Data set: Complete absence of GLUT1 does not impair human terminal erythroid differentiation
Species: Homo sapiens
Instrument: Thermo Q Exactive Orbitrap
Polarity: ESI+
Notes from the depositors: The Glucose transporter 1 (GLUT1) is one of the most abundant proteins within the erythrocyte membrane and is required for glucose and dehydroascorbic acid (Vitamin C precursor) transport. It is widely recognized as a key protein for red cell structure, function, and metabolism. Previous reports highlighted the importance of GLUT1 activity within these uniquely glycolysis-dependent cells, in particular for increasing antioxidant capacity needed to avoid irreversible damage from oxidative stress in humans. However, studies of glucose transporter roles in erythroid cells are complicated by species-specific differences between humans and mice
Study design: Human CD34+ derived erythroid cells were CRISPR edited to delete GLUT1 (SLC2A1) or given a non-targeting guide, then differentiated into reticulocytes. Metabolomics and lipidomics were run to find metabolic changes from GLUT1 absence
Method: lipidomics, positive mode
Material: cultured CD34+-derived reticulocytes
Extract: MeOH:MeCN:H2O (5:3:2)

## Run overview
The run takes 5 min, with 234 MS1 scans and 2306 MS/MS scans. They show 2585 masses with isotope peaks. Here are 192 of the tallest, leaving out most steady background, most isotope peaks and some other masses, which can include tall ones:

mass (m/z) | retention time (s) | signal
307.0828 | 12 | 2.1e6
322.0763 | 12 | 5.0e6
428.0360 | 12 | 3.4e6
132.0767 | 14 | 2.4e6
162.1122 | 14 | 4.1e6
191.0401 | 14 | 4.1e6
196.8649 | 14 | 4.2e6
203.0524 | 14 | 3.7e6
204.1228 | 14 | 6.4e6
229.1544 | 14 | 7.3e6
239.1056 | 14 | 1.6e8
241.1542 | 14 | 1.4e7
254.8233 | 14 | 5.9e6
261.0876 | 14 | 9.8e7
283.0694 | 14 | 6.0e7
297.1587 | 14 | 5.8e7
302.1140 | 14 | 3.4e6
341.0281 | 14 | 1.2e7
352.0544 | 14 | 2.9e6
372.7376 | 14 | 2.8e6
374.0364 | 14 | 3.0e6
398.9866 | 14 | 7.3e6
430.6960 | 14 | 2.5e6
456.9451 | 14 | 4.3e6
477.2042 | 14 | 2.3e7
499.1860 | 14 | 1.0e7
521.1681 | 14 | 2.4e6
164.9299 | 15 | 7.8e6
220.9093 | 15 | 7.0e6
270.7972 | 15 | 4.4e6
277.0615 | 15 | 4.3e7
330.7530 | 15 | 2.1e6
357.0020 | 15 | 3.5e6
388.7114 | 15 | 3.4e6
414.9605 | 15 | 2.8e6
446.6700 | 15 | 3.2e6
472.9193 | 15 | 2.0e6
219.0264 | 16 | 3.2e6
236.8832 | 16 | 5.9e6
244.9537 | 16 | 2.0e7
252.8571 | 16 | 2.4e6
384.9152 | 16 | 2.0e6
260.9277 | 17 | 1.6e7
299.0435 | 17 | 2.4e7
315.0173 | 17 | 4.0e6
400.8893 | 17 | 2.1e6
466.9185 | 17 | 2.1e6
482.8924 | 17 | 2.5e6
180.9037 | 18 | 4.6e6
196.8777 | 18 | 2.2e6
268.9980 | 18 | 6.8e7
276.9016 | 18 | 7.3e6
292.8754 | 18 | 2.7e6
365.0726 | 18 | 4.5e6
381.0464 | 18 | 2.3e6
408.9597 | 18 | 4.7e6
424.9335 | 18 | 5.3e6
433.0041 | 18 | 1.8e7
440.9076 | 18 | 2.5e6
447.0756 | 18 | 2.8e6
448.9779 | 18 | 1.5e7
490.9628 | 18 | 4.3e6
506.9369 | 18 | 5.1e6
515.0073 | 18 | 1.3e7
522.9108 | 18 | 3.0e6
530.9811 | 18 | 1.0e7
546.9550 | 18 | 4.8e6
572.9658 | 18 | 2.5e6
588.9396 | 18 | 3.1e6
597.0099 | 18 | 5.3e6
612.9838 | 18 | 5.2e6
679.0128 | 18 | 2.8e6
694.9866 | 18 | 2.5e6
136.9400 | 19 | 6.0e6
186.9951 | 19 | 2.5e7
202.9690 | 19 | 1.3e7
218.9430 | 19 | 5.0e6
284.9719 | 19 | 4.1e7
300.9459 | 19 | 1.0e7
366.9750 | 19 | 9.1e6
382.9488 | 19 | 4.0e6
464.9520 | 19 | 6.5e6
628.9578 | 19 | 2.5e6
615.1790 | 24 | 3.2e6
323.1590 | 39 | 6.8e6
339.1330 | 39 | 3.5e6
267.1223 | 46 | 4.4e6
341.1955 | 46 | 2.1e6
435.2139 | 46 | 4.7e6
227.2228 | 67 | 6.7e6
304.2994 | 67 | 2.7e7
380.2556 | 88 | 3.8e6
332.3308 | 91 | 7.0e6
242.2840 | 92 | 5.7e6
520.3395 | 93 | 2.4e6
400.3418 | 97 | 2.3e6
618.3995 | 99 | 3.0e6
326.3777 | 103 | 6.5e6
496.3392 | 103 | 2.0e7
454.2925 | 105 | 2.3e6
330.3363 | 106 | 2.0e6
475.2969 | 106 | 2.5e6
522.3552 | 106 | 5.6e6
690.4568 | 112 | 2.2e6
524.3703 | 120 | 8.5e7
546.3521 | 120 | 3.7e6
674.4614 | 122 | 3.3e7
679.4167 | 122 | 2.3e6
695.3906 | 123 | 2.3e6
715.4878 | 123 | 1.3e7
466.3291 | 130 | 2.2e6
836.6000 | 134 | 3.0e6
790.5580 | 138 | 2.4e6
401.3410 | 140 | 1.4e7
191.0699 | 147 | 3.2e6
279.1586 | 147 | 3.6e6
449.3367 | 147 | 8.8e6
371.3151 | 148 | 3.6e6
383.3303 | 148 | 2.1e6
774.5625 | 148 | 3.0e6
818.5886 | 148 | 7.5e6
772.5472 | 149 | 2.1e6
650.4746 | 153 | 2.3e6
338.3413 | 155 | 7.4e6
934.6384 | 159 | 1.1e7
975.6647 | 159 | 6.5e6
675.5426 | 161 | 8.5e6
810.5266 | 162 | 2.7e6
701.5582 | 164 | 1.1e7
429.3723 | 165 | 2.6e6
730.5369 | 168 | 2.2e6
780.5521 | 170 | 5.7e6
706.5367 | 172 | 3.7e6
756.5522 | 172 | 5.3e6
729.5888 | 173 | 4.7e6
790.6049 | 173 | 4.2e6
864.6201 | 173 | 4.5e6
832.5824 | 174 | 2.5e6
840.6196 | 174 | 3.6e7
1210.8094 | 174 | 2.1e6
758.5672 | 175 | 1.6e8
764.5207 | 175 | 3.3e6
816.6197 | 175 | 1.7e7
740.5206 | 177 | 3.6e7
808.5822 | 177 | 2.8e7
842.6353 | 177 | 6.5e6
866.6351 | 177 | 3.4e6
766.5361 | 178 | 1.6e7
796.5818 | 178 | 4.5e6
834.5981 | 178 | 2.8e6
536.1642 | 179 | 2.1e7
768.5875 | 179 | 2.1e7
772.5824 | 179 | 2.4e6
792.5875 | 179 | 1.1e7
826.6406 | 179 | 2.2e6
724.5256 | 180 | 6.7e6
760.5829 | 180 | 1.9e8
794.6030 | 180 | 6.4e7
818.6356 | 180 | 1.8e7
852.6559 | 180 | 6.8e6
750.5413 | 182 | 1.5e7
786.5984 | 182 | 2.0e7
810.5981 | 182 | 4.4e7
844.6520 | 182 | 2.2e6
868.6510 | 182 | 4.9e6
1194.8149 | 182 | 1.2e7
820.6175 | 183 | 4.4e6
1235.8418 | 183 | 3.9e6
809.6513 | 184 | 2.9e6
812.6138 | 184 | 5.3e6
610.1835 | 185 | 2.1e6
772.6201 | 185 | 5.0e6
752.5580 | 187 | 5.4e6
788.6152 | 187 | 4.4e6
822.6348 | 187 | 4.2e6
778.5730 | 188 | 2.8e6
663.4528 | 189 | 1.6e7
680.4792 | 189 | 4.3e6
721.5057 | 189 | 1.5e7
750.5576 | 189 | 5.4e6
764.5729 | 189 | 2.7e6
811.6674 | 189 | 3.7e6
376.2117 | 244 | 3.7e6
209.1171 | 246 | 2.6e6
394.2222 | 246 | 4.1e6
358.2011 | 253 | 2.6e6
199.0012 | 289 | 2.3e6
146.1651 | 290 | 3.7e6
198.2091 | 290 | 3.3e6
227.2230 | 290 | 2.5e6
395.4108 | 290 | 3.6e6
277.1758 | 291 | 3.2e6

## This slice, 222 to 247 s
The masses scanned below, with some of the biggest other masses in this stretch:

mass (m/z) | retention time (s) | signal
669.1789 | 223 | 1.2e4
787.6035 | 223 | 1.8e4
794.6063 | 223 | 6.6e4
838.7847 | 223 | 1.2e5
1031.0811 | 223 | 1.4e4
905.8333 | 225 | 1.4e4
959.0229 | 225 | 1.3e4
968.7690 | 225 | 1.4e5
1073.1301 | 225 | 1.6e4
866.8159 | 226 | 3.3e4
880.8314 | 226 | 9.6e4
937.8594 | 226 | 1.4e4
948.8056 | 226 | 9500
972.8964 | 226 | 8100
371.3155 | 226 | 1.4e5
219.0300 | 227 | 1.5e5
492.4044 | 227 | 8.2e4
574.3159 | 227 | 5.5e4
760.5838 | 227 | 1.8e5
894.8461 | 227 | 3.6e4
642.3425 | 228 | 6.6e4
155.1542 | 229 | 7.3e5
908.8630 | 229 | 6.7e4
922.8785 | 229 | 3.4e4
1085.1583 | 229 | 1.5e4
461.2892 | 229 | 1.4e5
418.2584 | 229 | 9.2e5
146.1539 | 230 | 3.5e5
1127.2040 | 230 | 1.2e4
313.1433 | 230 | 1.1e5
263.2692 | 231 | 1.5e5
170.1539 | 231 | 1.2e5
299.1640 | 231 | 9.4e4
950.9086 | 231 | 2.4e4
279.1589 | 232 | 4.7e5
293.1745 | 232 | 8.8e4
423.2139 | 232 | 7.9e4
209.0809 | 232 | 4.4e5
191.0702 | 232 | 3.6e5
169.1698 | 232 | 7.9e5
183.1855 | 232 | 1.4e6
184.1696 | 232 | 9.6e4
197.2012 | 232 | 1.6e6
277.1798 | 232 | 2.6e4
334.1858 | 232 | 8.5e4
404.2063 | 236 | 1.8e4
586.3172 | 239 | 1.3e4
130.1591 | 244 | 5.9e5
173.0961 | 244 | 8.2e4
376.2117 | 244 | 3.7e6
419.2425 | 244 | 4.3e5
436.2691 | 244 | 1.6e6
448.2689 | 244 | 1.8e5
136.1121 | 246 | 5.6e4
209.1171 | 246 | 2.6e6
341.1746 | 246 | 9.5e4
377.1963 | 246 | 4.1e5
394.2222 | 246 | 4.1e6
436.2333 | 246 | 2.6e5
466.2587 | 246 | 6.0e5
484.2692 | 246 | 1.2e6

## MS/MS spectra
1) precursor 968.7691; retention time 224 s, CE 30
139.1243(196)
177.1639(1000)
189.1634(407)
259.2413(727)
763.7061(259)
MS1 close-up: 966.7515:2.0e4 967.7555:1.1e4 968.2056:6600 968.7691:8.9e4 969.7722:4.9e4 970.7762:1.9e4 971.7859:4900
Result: The ion is C63H102NO6+. Estimated probability 0.98.
Peak formulas, by exact mass:
  189.1634 C14H21+
  177.1639 C13H21+

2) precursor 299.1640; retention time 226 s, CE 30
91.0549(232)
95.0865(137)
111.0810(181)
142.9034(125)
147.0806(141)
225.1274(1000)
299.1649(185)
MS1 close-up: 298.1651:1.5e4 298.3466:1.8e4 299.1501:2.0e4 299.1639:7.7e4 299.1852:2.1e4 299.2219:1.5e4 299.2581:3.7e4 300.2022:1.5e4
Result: The ion is C19H23O3+. Possibly formed in the source. Estimated probability 0.99.
Peak formulas, by exact mass:
  299.1649 precursor
  225.1274 C16H17O+ (loss of C3H6O2)
  147.0806 C10H11O+
  111.0810 C7H11O+
  95.0865 C7H11+
  91.0549 C7H7+

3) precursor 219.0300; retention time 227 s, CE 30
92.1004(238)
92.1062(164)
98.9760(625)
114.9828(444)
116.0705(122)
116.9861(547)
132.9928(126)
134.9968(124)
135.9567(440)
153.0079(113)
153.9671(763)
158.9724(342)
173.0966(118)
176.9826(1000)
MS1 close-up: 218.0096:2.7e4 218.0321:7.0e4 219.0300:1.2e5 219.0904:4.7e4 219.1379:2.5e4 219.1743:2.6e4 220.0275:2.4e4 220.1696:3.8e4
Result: Reads as inorganic or metal-containing ion. Estimated probability 0.80. The spectrum may be mixed.

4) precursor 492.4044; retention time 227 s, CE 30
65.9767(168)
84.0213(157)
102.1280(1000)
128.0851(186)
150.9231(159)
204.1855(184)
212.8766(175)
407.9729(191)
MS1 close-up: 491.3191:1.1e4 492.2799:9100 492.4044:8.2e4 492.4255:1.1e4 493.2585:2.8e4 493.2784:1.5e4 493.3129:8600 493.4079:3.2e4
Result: Tentative composition C30H54NO4+. A better scan would help confirm this. Estimated probability 0.82.
Peak formulas, by exact mass:
  102.1280 C6H16N+

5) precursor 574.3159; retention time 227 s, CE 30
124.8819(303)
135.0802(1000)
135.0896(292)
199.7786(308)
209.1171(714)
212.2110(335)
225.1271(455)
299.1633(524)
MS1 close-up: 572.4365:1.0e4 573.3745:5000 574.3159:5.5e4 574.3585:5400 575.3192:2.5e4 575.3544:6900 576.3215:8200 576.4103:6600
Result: The ion is C35H44NO6+. Estimated probability 0.90.
Peak formulas, by exact mass:
  225.1271 C16H17O+
  209.1171 C12H17O3+
  135.0802 C9H11O+

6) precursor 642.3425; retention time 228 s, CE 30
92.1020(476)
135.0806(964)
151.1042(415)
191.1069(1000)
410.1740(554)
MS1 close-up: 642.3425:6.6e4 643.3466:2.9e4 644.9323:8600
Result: C39H48NO7+; most likely C39H44O7 as [M+NH4]+. No structure assigned. Estimated probability 0.81.
Chance of each structure for C39H44O7 [M+NH4]+:
  CC(C)(c1ccc(OCC(O)COc2ccc(C(C)(C)c3ccc(OCC4CO4)cc3)cc2)cc1)c1ccc(OCC2CO2)cc1, p=0.48
  something else, p=0.52
Peak formulas, by exact mass:
  410.1740 C24H26O6+•
  191.1069 C12H15O2+
  135.0806 C9H11O+

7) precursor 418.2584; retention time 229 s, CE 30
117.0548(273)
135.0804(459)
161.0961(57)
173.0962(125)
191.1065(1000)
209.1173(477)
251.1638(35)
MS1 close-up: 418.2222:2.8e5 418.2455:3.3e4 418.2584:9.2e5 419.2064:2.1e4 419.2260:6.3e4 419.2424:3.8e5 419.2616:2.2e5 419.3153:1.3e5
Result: The ion is C24H36NO5+. Estimated probability 1.00. Likely class: Benzene and substituted derivatives.
Peak formulas, by exact mass:
  209.1173 C12H17O3+
  191.1065 C12H15O2+
  173.0962 C12H13O+
  161.0961 C11H13O+
  135.0804 C9H11O+
  117.0548 C5H9O3+

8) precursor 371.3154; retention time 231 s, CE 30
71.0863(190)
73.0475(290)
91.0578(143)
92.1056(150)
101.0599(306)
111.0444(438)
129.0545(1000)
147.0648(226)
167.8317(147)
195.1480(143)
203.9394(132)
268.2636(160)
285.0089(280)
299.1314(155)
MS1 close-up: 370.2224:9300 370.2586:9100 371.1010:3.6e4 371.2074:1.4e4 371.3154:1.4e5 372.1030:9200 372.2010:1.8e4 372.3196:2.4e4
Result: The ion is C22H43O4+. A better scan would help confirm this. Estimated probability 0.94.
Peak formulas, by exact mass:
  147.0648 C6H11O4+
  129.0545 C6H9O3+
  111.0444 C6H7O2+
  101.0599 C5H9O2+
  71.0863 C5H11+

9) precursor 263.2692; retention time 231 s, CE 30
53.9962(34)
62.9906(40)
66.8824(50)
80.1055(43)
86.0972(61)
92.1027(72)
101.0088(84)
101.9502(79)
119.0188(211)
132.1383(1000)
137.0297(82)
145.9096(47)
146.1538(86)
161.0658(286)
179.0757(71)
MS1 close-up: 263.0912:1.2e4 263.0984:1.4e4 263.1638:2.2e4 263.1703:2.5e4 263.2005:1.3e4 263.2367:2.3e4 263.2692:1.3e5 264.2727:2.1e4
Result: Tentative composition C14H35N2O2+. Estimated probability 0.83. The spectrum may be mixed.
Peak formulas, by exact mass:
  146.1538 C8H20NO+
  132.1383 C7H18NO+
  86.0972 C5H12N+

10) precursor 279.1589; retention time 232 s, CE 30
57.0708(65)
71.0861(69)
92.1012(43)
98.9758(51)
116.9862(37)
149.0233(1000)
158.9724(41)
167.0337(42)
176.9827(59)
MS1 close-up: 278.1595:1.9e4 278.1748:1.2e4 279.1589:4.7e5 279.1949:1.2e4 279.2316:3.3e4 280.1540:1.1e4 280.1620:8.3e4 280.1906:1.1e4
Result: Tentatively MEHP, CCCCC(CC)COC(=O)c1ccccc1C(=O)O (C16H22O4, [M+H]+). Estimated probability 0.55.
Chance of each structure for C16H22O4 [M+H]+:
  MEHP, CCCCC(CC)COC(=O)c1ccccc1C(=O)O, p=0.55
  Dibutyl phthalate, CCCCOC(=O)c1ccccc1C(=O)OCCCC, p=0.08
  Octyl hydrogen phthalate, CCCCCCCCOC(=O)c1ccccc1C(=O)O, p=0.06
  Diisobutyl phthalate, CC(C)COC(=O)c1ccccc1C(=O)OCC(C)C, p=0.04
  something else, p=0.27
Peak formulas, by exact mass:
  167.0337 C8H7O4+
  149.0233 C8H5O3+
  71.0861 C5H11+
  57.0708 C4H9+

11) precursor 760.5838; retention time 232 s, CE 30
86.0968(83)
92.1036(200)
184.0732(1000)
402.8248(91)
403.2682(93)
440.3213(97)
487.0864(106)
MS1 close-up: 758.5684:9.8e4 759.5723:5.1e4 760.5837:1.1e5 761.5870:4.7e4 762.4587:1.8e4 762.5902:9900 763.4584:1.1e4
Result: Level 3: PC 34:1 | C42H82NO8P | [M+H]+. Only the total of carbons and double bonds is known.
Peak formulas, by exact mass:
  184.0732 C5H15NO4P+
  86.0968 C5H12N+

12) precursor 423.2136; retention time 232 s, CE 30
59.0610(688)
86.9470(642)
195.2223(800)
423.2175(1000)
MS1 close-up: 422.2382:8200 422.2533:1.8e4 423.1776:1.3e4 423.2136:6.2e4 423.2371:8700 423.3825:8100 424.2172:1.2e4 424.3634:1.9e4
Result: The ion is C24H32NaO5+. This ion alone may not settle the call. Some main peaks are unassigned, so the spectrum may be mixed.

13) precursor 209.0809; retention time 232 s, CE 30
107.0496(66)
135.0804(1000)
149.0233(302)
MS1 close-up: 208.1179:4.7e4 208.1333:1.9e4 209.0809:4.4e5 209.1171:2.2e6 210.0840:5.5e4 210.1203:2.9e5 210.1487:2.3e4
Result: C11H13O4+; most likely C11H12O4 as [M+H]+. No structure assigned. Estimated probability 0.79. The spectrum may be mixed.
Peak formulas, by exact mass:
  149.0233 C8H5O3+ (loss of C3H8O)
  135.0804 C9H11O+ (loss of C2H2O3)
  107.0496 C7H7O+

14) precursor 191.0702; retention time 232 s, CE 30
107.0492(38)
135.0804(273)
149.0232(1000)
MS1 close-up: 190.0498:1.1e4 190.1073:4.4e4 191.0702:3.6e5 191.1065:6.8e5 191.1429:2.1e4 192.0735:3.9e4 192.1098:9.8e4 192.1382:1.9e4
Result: The ion is C11H11O3+. Estimated probability 0.96.
Chance of each structure for C11H12O4 [M+H-H2O]+:
  2-propoxycarbonylbenzoic acid, CCCOC(=O)c1ccccc1C(=O)O, p=0.34
  something else, p=0.66
Peak formulas, by exact mass:
  149.0232 C8H5O3+ (loss of C3H6)
  135.0804 C9H11O+ (loss of C2O2)

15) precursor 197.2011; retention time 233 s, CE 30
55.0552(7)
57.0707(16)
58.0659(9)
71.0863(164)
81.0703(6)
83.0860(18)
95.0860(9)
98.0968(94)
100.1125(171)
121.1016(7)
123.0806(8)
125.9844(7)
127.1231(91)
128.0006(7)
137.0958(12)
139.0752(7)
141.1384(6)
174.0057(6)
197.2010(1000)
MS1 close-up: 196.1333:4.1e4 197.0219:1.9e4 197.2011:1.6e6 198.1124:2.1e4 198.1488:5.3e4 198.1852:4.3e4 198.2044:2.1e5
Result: The ion is C12H25N2+. Estimated probability 0.99.
Peak formulas, by exact mass:
  197.2010 precursor
  127.1231 C7H15N2+ (loss of C5H10)
  100.1125 C6H14N+ (loss of C6H11N)
  98.0968 C6H12N+ (loss of C6H13N)
  95.0860 C7H11+
  83.0860 C6H11+
  71.0863 C5H11+
  58.0659 C3H8N+
  57.0707 C4H9+
  55.0552 C4H7+

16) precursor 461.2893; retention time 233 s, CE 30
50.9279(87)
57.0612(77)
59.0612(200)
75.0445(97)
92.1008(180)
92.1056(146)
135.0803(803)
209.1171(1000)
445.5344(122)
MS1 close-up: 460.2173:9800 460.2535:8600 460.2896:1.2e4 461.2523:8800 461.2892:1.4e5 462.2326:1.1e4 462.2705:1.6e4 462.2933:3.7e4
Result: Tentatively CC(C)OCC(O)COc1ccc(C(C)(C)c2ccc(OCC(O)COC(C)C)cc2)cc1 (C27H40O6, [M+H]+). Estimated probability 0.58.
Chance of each structure for C27H40O6 [M+H]+:
  CC(C)OCC(O)COc1ccc(C(C)(C)c2ccc(OCC(O)COC(C)C)cc2)cc1, p=0.58
  something else, p=0.42
Peak formulas, by exact mass:
  209.1171 C12H17O3+
  135.0803 C9H11O+
  75.0445 C3H7O2+

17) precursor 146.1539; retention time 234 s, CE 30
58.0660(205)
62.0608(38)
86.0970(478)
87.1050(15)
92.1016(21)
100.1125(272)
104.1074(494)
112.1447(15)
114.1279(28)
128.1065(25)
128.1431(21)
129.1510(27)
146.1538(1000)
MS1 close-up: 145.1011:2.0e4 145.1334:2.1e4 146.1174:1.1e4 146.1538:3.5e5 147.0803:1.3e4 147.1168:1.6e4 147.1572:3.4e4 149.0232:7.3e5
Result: C8H20NO+; most likely C8H19NO as [M+H]+. No structure assigned. Estimated probability 0.90.
Chance of each structure for C8H19NO [M+H]+:
  N-ethyl-N-propylpropan-1-amine oxide, CCC[N+]([O-])(CC)CCC, p=0.31
  CCCC[N+](C)([O-])CCC (in silico), p=0.06
  something else, p=0.63
Peak formulas, by exact mass:
  146.1538 precursor
  128.1431 C8H18N+ (loss of H2O)
  114.1279 C7H16N+ (loss of CH4O)
  104.1074 C5H14NO+ (loss of C3H6)
  100.1125 C6H14N+ (loss of C2H6O)
  86.0970 C5H12N+ (loss of C3H8O)
  62.0608 C2H8NO+ (loss of C6H12)
  58.0660 C3H8N+ (loss of C5H12O)

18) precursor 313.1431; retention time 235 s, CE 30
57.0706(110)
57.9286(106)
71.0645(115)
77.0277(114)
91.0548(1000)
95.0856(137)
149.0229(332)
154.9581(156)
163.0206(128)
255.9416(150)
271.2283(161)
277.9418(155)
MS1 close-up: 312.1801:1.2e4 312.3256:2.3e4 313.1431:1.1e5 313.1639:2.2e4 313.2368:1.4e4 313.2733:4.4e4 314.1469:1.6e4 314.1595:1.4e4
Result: [M+H]+ of C19H20O4; probably Benzyl butyl phthalate, CCCCOC(=O)c1ccccc1C(=O)OCc1ccccc1 or a near isomer. Estimated probability 0.84. Likely class: Benzene and substituted derivatives. A better scan would help confirm this. The spectrum may be mixed.
Peak formulas, by exact mass:
  149.0229 C8H5O3+
  95.0856 C7H11+
  91.0548 C7H7+
  57.0706 C4H9+

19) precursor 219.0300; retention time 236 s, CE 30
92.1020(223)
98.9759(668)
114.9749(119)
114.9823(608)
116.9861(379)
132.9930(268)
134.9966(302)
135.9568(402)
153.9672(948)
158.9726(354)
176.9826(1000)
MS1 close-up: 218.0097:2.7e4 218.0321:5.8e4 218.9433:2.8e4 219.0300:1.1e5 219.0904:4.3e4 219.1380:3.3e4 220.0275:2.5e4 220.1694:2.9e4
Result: Reads as inorganic or metal-containing ion. Estimated probability 0.80. The spectrum may be mixed.

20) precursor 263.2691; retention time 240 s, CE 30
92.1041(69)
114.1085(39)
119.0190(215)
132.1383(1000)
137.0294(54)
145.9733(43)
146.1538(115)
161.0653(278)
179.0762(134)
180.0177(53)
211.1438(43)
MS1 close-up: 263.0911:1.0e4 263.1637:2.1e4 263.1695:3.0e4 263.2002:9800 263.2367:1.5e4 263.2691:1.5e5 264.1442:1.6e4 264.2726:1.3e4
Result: Tentative composition C14H35N2O2+. Estimated probability 0.83.
Peak formulas, by exact mass:
  146.1538 C8H20NO+
  132.1383 C7H18NO+

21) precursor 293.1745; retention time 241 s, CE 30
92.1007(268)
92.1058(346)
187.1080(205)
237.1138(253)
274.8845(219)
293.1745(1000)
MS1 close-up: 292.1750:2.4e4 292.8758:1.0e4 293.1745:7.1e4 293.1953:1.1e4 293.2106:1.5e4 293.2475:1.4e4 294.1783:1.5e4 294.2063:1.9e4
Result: Tentative composition C17H25O4+. A better scan would help confirm this. The spectrum may be mixed.

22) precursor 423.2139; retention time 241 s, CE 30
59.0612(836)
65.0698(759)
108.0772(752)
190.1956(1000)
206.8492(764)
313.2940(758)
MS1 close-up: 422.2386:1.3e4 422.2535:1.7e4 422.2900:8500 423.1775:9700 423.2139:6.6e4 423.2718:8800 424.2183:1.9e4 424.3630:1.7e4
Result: The ion is C24H32NaO5+. This ion alone may not settle the call. Some main peaks are unassigned, so the spectrum may be mixed.

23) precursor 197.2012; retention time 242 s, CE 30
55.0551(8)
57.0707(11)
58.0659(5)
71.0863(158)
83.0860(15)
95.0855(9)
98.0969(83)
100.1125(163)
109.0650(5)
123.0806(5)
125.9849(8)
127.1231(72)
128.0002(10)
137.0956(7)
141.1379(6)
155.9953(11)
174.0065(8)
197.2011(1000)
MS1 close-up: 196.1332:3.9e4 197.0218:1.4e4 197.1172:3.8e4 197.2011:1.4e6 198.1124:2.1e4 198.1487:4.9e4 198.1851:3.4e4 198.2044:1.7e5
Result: The ion is C12H25N2+. Estimated probability 0.99.
Peak formulas, by exact mass:
  197.2011 precursor
  127.1231 C7H15N2+ (loss of C5H10)
  100.1125 C6H14N+ (loss of C6H11N)
  98.0969 C6H12N+ (loss of C6H13N)
  95.0855 C7H11+
  83.0860 C6H11+
  71.0863 C5H11+
  57.0707 C4H9+
  55.0551 C4H7+

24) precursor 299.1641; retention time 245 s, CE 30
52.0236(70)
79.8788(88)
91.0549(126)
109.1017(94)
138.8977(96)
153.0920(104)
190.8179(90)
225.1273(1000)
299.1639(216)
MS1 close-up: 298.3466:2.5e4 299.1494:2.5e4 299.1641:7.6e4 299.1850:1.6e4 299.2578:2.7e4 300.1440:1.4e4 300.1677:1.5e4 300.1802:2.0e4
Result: The ion is C19H23O3+. Estimated probability 0.94.
Peak formulas, by exact mass:
  299.1639 precursor
  225.1273 C16H17O+ (loss of C3H6O2)
  153.0920 C9H13O2+
  109.1017 C8H13+
  91.0549 C7H7+

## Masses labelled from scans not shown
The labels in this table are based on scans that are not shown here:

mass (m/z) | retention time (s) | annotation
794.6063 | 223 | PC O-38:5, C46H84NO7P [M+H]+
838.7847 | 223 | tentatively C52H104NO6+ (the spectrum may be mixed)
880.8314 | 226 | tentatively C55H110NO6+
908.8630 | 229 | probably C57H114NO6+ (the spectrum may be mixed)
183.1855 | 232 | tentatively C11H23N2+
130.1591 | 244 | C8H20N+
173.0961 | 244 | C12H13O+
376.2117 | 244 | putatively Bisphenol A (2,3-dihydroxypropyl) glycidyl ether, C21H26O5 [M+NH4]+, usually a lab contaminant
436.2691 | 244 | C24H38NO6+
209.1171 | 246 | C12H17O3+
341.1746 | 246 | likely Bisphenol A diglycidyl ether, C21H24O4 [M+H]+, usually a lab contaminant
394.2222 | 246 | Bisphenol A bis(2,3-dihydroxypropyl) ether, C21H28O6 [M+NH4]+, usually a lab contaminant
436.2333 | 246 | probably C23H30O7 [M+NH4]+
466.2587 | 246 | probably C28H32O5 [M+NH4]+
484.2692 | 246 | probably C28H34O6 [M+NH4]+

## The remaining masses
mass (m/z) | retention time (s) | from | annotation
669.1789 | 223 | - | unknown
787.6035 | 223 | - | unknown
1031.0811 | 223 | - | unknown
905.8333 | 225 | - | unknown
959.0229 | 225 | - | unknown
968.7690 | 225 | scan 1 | C63H102NO6+
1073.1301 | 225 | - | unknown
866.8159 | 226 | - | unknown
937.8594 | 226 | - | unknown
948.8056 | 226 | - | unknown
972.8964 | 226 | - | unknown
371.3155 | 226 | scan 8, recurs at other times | probably C22H43O4+ (perhaps background, or a peak's tail)
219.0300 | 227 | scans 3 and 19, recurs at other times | probably an inorganic or metal-containing ion (perhaps background, or a peak's tail)
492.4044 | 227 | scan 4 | tentatively C30H54NO4+
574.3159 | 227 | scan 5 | C35H44NO6+
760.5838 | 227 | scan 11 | PC 34:1, C42H82NO8P [M+H]+
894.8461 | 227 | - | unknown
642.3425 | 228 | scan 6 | probably C39H44O7 [M+NH4]+
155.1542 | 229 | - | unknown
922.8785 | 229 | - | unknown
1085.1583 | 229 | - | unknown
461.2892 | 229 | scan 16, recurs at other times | tentatively CC(C)OCC(O)COc1ccc(C(C)(C)c2ccc(OCC(O)COC(C)C)cc2)cc1, C27H40O6 [M+H]+, usually a lab contaminant (perhaps background, or a peak's tail)
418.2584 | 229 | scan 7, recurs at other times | C24H36NO5+ (perhaps background, or a peak's tail)
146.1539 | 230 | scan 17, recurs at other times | probably C8H19NO [M+H]+ (perhaps background, or a peak's tail)
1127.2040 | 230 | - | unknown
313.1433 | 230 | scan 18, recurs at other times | likely Benzyl butyl phthalate or an isomer, C19H20O4 [M+H]+ (the spectrum may be mixed), usually a lab contaminant (perhaps background, or a peak's tail)
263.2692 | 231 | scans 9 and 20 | tentatively C14H35N2O2+ (the spectrum may be mixed)
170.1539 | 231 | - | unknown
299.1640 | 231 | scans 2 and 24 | C19H23O3+
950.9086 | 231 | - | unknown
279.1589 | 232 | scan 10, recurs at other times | tentatively MEHP, C16H22O4 [M+H]+, usually a lab contaminant (perhaps background, or a peak's tail)
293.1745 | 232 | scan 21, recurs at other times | tentatively C17H25O4+ (the spectrum may be mixed) (perhaps background, or a peak's tail)
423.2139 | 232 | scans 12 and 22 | probably C24H32NaO5+ (the spectrum may be mixed)
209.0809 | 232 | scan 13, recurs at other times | probably C11H12O4 [M+H]+ (the spectrum may be mixed) (perhaps background, or a peak's tail)
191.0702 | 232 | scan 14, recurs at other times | C11H11O3+ (perhaps background, or a peak's tail)
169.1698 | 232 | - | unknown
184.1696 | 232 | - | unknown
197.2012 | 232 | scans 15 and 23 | C12H25N2+
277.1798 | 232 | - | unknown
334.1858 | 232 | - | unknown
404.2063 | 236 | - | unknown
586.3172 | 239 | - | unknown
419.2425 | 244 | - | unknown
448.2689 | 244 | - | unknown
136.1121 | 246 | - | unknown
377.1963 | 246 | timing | probably [M+H]+ of the molecule that gives 394.2222 (Bisphenol A bis(2,3-dihydroxypropyl) ether), usually a lab contaminant

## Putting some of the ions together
- At 246 s, 2 masses probably come from one molecule, Bisphenol A bis(2,3-dihydroxypropyl) ether (C21H28O6), usually a lab contaminant: 394.2222 [M+NH4]+ and 377.1963 [M+H]+.